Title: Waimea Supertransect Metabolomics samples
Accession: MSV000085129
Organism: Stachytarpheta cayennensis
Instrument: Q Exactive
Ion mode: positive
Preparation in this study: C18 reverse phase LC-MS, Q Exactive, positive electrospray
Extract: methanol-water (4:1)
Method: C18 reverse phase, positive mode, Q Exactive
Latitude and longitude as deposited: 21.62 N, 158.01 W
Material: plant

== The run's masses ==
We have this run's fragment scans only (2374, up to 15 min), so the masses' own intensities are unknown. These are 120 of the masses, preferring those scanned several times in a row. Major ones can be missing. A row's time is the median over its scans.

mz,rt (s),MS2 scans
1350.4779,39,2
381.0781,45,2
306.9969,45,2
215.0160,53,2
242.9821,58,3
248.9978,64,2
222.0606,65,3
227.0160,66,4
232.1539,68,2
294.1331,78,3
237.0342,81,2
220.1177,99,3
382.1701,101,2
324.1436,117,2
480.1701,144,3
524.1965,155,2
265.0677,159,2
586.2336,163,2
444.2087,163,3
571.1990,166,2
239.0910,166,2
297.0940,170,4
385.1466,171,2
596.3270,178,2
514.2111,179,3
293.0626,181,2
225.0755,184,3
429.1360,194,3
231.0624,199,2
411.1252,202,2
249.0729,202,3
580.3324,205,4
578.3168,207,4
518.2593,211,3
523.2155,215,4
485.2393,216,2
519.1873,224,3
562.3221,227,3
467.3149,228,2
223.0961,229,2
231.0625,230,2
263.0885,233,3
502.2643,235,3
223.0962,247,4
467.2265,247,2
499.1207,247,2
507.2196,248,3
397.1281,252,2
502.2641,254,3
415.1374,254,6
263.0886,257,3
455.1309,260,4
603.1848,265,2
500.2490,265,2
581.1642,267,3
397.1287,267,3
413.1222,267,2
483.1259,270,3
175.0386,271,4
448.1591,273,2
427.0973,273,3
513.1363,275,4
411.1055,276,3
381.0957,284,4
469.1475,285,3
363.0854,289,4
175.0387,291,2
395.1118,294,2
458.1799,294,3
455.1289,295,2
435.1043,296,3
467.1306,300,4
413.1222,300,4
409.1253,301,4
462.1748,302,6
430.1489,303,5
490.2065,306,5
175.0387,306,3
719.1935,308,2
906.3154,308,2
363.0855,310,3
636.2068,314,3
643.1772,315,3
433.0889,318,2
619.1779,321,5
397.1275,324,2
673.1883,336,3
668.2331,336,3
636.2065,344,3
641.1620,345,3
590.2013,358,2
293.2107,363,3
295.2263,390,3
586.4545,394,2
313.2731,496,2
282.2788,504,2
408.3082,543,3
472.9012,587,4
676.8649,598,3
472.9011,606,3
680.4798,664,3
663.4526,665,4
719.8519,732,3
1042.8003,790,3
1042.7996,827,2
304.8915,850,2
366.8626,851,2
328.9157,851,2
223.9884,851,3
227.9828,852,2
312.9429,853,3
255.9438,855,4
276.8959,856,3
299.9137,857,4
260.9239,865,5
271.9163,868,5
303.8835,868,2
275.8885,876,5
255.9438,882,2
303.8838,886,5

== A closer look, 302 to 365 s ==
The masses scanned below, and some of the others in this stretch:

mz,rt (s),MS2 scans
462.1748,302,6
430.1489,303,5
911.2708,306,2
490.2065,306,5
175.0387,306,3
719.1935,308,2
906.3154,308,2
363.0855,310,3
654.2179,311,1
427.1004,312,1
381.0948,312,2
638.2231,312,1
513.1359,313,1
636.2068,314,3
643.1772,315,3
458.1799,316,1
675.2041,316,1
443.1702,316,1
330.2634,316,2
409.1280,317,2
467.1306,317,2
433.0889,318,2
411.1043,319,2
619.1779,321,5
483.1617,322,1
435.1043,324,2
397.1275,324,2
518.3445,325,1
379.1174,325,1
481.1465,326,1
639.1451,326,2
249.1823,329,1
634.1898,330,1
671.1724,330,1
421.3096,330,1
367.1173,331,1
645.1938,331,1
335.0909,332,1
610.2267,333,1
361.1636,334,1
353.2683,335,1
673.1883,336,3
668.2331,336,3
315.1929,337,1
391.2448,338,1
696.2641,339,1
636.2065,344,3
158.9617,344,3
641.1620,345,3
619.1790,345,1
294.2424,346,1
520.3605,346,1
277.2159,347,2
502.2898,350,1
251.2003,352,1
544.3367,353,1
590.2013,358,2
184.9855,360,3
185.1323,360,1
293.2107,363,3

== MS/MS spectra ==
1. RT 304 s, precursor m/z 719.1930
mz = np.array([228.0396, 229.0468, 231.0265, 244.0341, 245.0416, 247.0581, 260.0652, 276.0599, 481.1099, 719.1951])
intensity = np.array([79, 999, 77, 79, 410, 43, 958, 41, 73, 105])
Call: Tentative composition C35H36NaO15+. Another ion of the same compound would help confirm this. Estimated probability 0.72.

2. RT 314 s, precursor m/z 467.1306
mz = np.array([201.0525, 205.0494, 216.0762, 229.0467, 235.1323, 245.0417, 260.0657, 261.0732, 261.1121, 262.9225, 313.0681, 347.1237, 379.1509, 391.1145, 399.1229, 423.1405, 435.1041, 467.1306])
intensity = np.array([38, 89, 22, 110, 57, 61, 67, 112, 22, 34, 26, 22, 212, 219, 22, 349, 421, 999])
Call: Peaks explained: 435.1041 C22H20NaO8+, 423.1405 C22H24NaO7+. Likely formula C23H24O9 ([M+Na]+, ion C23H24NaO9+). Estimated probability 0.95.

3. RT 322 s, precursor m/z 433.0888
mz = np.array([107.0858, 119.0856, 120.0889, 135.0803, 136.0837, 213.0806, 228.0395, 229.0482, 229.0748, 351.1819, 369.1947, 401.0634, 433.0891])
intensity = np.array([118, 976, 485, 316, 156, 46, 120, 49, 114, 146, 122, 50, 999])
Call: Assigned product ions: 135.0803 C9H11O+, 119.0856 C9H11+, 107.0858 C8H11+. Likely formula C22H18O8 ([M+Na]+, ion C22H18NaO8+). Estimated probability 0.92.

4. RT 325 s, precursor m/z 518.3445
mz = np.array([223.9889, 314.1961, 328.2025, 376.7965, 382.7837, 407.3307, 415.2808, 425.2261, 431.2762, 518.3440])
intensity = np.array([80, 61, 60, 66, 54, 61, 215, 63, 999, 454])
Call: Fragment formulas: 431.2762 C24H40NaO5+, 314.1961 C16H28NO5+. Tentative composition C28H49NNaO6+. Estimated probability 0.70.

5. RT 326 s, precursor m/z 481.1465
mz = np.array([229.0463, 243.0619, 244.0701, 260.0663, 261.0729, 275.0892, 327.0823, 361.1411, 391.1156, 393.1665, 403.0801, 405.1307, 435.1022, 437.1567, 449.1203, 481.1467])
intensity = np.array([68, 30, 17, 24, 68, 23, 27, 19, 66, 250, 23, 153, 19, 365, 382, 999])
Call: Assigned ions: 449.1203 C23H22NaO8+, 437.1567 C23H26NaO7+, 393.1665 C22H26NaO5+. Likely formula C24H26O9 ([M+Na]+, ion C24H26NaO9+). Estimated probability 0.95.

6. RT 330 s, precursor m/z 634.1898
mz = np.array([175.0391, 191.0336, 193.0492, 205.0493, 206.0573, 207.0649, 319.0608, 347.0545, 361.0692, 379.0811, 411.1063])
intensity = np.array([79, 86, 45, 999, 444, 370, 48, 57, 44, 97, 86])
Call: Assigned ions: 379.0811 C21H15O7+, 347.0545 C20H11O6+, 207.0649 C11H11O4+, 205.0493 C11H9O4+, 191.0336 C10H7O4+, 175.0391 C10H7O3+. Tentative composition C33H32NO12+. Estimated probability 0.61.

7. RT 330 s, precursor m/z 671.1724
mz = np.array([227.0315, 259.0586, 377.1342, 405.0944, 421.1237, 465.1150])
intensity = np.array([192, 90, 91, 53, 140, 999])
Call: Assigned ions: 465.1150 C23H22NaO9+, 421.1237 C31H17O2+, 227.0315 C11H8NaO4+. Likely formula C34H32O13 ([M+Na]+, ion C34H32NaO13+). Estimated probability 0.73.

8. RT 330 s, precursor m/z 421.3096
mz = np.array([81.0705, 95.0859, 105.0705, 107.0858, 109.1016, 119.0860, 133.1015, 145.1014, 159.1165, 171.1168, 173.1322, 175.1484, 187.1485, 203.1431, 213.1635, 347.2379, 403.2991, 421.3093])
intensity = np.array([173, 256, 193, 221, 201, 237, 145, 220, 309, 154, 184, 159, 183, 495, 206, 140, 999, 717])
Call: Assigned product ions: 403.2991 C29H39O+, 203.1431 C14H19O+, 159.1165 C12H15+, 95.0859 C7H11+. Ion formula C29H41O2+; adduct and structure open. Estimated probability 0.99.

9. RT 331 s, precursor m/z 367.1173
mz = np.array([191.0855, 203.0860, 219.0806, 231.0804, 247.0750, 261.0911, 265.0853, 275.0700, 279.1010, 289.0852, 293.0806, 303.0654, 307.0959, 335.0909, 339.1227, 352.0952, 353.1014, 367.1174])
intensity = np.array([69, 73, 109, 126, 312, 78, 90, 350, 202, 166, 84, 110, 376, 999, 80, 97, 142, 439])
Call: Neutral losses: CH4O to 335.0909, C2H4O2 to 307.0959. Fragments: 353.1014 C20H17O6+, 335.0909 C20H15O5+, 307.0959 C19H15O4+, 279.1010 C18H15O3+, 275.0700 C18H11O3+, 247.0750 C17H11O2+. Likely formula C21H18O6 ([M+H]+, ion C21H19O6+). Estimated probability 0.82.

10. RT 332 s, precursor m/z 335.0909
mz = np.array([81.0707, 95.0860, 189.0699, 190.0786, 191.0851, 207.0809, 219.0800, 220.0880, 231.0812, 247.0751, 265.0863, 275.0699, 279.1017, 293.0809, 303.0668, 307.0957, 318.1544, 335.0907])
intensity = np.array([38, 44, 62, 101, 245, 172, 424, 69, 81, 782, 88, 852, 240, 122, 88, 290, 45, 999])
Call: Assigned ions: 275.0699 C18H11O3+, 247.0751 C17H11O2+. Ion formula C20H15O5+; adduct and structure open. Estimated probability 1.00.

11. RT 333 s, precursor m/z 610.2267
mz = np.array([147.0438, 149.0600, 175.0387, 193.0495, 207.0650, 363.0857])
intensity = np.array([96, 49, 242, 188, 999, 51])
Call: Assigned ions: 207.0650 C11H11O4+, 193.0495 C10H9O4+, 175.0387 C10H7O3+, 147.0438 C9H7O2+. Tentative composition C32H36NO11+. Estimated probability 0.80.

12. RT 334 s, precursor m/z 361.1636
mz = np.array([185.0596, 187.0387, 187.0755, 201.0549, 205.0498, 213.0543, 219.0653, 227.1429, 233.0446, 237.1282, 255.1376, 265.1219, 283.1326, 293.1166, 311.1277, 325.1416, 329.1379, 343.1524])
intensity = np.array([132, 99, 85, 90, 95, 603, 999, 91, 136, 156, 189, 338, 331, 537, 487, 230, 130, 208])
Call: Fragments: 311.1277 C19H19O4+, 293.1166 C19H17O3+, 219.0653 C12H11O4+, 213.0543 C13H9O3+. Likely formula C20H24O6 ([M+H]+, ion C20H25O6+). Estimated probability 0.82.

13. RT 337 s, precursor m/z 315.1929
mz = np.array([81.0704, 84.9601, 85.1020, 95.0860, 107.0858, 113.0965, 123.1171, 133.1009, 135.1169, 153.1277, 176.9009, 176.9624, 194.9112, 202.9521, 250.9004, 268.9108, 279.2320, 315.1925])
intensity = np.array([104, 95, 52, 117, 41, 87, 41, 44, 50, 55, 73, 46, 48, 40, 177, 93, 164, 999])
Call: Ion formula C18H28NaO3+; adduct and structure open. Another ion of the same compound would help confirm this.

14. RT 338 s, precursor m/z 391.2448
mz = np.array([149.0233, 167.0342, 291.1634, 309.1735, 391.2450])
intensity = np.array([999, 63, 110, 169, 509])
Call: Tentative composition C21H36NaO5+. This scan alone may not settle the call. Estimated probability 0.85.
Chance of each structure for C21H36O5 [M+Na]+: 9% CCCCCCCc1ccc(OCCOCCOCCOCCO)cc1 (in silico); 5% OCCCCCCCCCc1ccc(OCCOCCOCCO)cc1 (in silico); 86% not listed

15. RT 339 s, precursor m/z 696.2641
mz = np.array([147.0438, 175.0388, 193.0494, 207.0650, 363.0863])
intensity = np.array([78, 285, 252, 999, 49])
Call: Candidate ion formulas, none certain: C36H42NO13+, score 0.54. If C36H42NO13+: fragments: 363.0863 C21H15O6+, 207.0650 C11H11O4+, 193.0494 C10H9O4+, 175.0388 C10H7O3+, 147.0438 C9H7O2+. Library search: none.

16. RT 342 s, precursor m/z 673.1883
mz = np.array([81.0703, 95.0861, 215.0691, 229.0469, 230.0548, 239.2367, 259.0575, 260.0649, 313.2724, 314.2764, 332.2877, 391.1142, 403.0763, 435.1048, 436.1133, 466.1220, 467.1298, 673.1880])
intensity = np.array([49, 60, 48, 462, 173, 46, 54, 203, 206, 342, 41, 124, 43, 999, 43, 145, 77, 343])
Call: Likely formula C34H34O13 ([M+Na]+, ion C34H34NaO13+). This scan alone may not settle the call. Estimated probability 0.86.

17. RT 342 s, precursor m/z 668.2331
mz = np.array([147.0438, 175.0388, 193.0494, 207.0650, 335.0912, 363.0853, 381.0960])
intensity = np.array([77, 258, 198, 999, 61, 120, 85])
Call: Elutes with scan 16, and the two masses fit one molecule, C34H34O13, as [M+Na]+ there and [M+NH4]+ here. The ion is then C34H38NO13+.

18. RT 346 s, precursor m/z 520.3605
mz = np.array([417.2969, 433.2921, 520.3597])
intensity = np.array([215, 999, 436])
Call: Tentative composition C28H51NNaO6+. This scan alone may not settle the call. Estimated probability 0.76.

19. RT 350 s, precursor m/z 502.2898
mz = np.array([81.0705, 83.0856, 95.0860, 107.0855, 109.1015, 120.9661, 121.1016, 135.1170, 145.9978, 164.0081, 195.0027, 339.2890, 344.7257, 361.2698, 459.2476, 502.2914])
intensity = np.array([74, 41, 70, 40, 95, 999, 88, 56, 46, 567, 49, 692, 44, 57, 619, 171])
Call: Assigned product ions: 459.2476 C21H41NaO7P+, 339.2890 C21H39O3+, 164.0081 C2H8NNaO4P+, 121.1016 C9H13+, 109.1015 C8H13+, 81.0705 C6H9+. Ion formula C23H46NNaO7P+; adduct and structure open. Estimated probability 1.00.

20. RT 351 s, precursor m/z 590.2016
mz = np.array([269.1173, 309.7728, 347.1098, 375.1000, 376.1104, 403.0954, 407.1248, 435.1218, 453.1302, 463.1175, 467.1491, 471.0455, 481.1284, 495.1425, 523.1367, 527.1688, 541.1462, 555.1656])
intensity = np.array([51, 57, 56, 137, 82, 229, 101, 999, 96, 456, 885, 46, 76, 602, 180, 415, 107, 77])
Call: Assigned product ions: 555.1656 C32H27O9+, 481.1284 C29H21O7+, 467.1491 C29H23O6+, 463.1175 C29H19O6+, 269.1173 C17H17O3+. Likely formula C32H28O10 ([M+NH4]+, ion C32H32NO10+).

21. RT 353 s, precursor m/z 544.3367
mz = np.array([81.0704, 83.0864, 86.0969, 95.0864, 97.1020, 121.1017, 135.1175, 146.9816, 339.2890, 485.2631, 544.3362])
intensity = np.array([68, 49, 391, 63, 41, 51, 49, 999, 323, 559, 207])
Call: Peaks explained: 485.2631 C23H43NaO7P+, 339.2890 C21H39O3+, 146.9816 C2H5NaO4P+, 86.0969 C5H12N+. Likely the lipid LPC 18:1 (C26H52NO7P, [M+Na]+). Estimated probability 0.89.

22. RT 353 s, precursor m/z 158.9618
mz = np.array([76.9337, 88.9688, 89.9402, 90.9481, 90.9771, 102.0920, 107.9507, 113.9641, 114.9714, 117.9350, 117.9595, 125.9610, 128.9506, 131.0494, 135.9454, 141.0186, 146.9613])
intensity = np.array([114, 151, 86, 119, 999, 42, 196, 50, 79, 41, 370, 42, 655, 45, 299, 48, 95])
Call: Reads as salt cluster ion. Estimated probability 0.80.

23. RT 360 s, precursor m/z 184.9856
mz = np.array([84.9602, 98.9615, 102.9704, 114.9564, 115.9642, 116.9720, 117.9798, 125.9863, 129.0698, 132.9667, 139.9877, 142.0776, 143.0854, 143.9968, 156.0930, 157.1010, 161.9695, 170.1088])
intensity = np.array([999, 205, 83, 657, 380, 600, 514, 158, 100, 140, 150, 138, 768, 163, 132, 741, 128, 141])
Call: Reads as inorganic or metal-containing ion. Estimated probability 0.80.

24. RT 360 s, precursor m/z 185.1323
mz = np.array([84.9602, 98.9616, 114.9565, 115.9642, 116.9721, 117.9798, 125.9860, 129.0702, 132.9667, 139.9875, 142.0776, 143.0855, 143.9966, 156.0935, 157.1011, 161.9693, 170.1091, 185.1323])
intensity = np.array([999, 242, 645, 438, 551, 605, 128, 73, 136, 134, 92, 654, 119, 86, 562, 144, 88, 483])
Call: Neutral losses: C2H4 to 157.1011, C3H6 to 143.0855. Tentative composition C14H17+. This scan alone may not settle the call. Much of the strong signal is not assigned to this ion.

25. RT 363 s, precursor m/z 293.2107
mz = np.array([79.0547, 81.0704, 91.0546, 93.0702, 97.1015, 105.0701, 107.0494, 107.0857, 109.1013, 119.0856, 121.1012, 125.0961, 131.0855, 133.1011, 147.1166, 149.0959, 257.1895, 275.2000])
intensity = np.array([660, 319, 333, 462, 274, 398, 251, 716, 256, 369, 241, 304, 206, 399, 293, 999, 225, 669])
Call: Neutral losses: H2O to 275.2000, 2 H2O to 257.1895. A weak lead: FA 18:4;O, C18H28O3, [M+H]+. Estimated probability 0.54.

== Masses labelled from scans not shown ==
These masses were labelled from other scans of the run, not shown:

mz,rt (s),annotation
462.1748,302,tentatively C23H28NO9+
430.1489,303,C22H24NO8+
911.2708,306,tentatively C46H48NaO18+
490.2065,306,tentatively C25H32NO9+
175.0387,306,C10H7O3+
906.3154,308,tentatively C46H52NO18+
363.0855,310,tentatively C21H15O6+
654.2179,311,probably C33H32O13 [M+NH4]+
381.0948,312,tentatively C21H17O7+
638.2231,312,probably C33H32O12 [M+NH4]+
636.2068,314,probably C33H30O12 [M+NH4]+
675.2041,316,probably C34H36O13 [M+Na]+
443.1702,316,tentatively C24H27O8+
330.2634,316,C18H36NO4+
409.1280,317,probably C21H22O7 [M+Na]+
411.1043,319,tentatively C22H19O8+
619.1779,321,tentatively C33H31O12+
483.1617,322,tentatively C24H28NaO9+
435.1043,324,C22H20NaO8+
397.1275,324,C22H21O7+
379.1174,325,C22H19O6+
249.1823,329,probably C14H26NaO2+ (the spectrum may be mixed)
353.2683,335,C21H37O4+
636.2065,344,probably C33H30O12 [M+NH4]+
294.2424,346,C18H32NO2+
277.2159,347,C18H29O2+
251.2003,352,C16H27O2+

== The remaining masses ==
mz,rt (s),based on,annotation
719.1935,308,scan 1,tentatively C35H36NaO15+
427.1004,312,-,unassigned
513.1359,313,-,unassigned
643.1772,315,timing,probably [M+Na]+ of the molecule that gives 638.2231 (C33H32O12)
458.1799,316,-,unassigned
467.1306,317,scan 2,probably C23H24O9 [M+Na]+
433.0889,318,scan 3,probably C22H18O8 [M+Na]+
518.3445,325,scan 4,tentatively C28H49NNaO6+
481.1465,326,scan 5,probably C24H26O9 [M+Na]+
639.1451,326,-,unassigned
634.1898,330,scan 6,tentatively C33H32NO12+
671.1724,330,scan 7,probably C34H32O13 [M+Na]+
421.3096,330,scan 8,C29H41O2+
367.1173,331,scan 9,probably C21H18O6 [M+H]+
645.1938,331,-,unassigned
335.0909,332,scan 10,C20H15O5+
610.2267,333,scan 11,tentatively C32H36NO11+
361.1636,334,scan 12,probably C20H24O6 [M+H]+
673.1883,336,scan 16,probably C34H34O13 [M+Na]+
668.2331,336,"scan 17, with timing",probably [M+NH4]+ of the molecule that gives 673.1883 (C34H34O13)
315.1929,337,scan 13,probably C18H28NaO3+
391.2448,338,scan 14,tentatively C21H36NaO5+
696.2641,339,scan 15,unassigned
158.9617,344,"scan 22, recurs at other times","probably a salt cluster ion (perhaps background, or a peak's tail)"
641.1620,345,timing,probably [M+Na]+ of the molecule that gives 636.2065 (C33H30O12)
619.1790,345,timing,probably [M+H]+ of the molecule that gives 636.2065 (C33H30O12)
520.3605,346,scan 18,tentatively C28H51NNaO6+
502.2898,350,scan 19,C23H46NNaO7P+
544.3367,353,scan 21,"likely LPC 18:1, C26H52NO7P [M+Na]+"
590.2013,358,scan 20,probably C32H28O10 [M+NH4]+
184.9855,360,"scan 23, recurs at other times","probably an inorganic or metal-containing ion (perhaps background, or a peak's tail)"
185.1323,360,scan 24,tentatively C14H17+ (the spectrum may be mixed)
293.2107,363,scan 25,"tentatively FA 18:4;O, C18H28O3 [M+H]+"

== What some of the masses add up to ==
- At 312 s, 2 masses probably come from one molecule, C33H32O12: 638.2231 [M+NH4]+ and 643.1772 [M+Na]+.
- At 336 s, 2 masses probably come from one molecule, C34H34O13: 673.1883 [M+Na]+ and 668.2331 [M+NH4]+.
- At 344 s, 3 masses probably come from one molecule, C33H30O12: 636.2065 [M+NH4]+, 619.1790 [M+H]+ and 641.1620 [M+Na]+.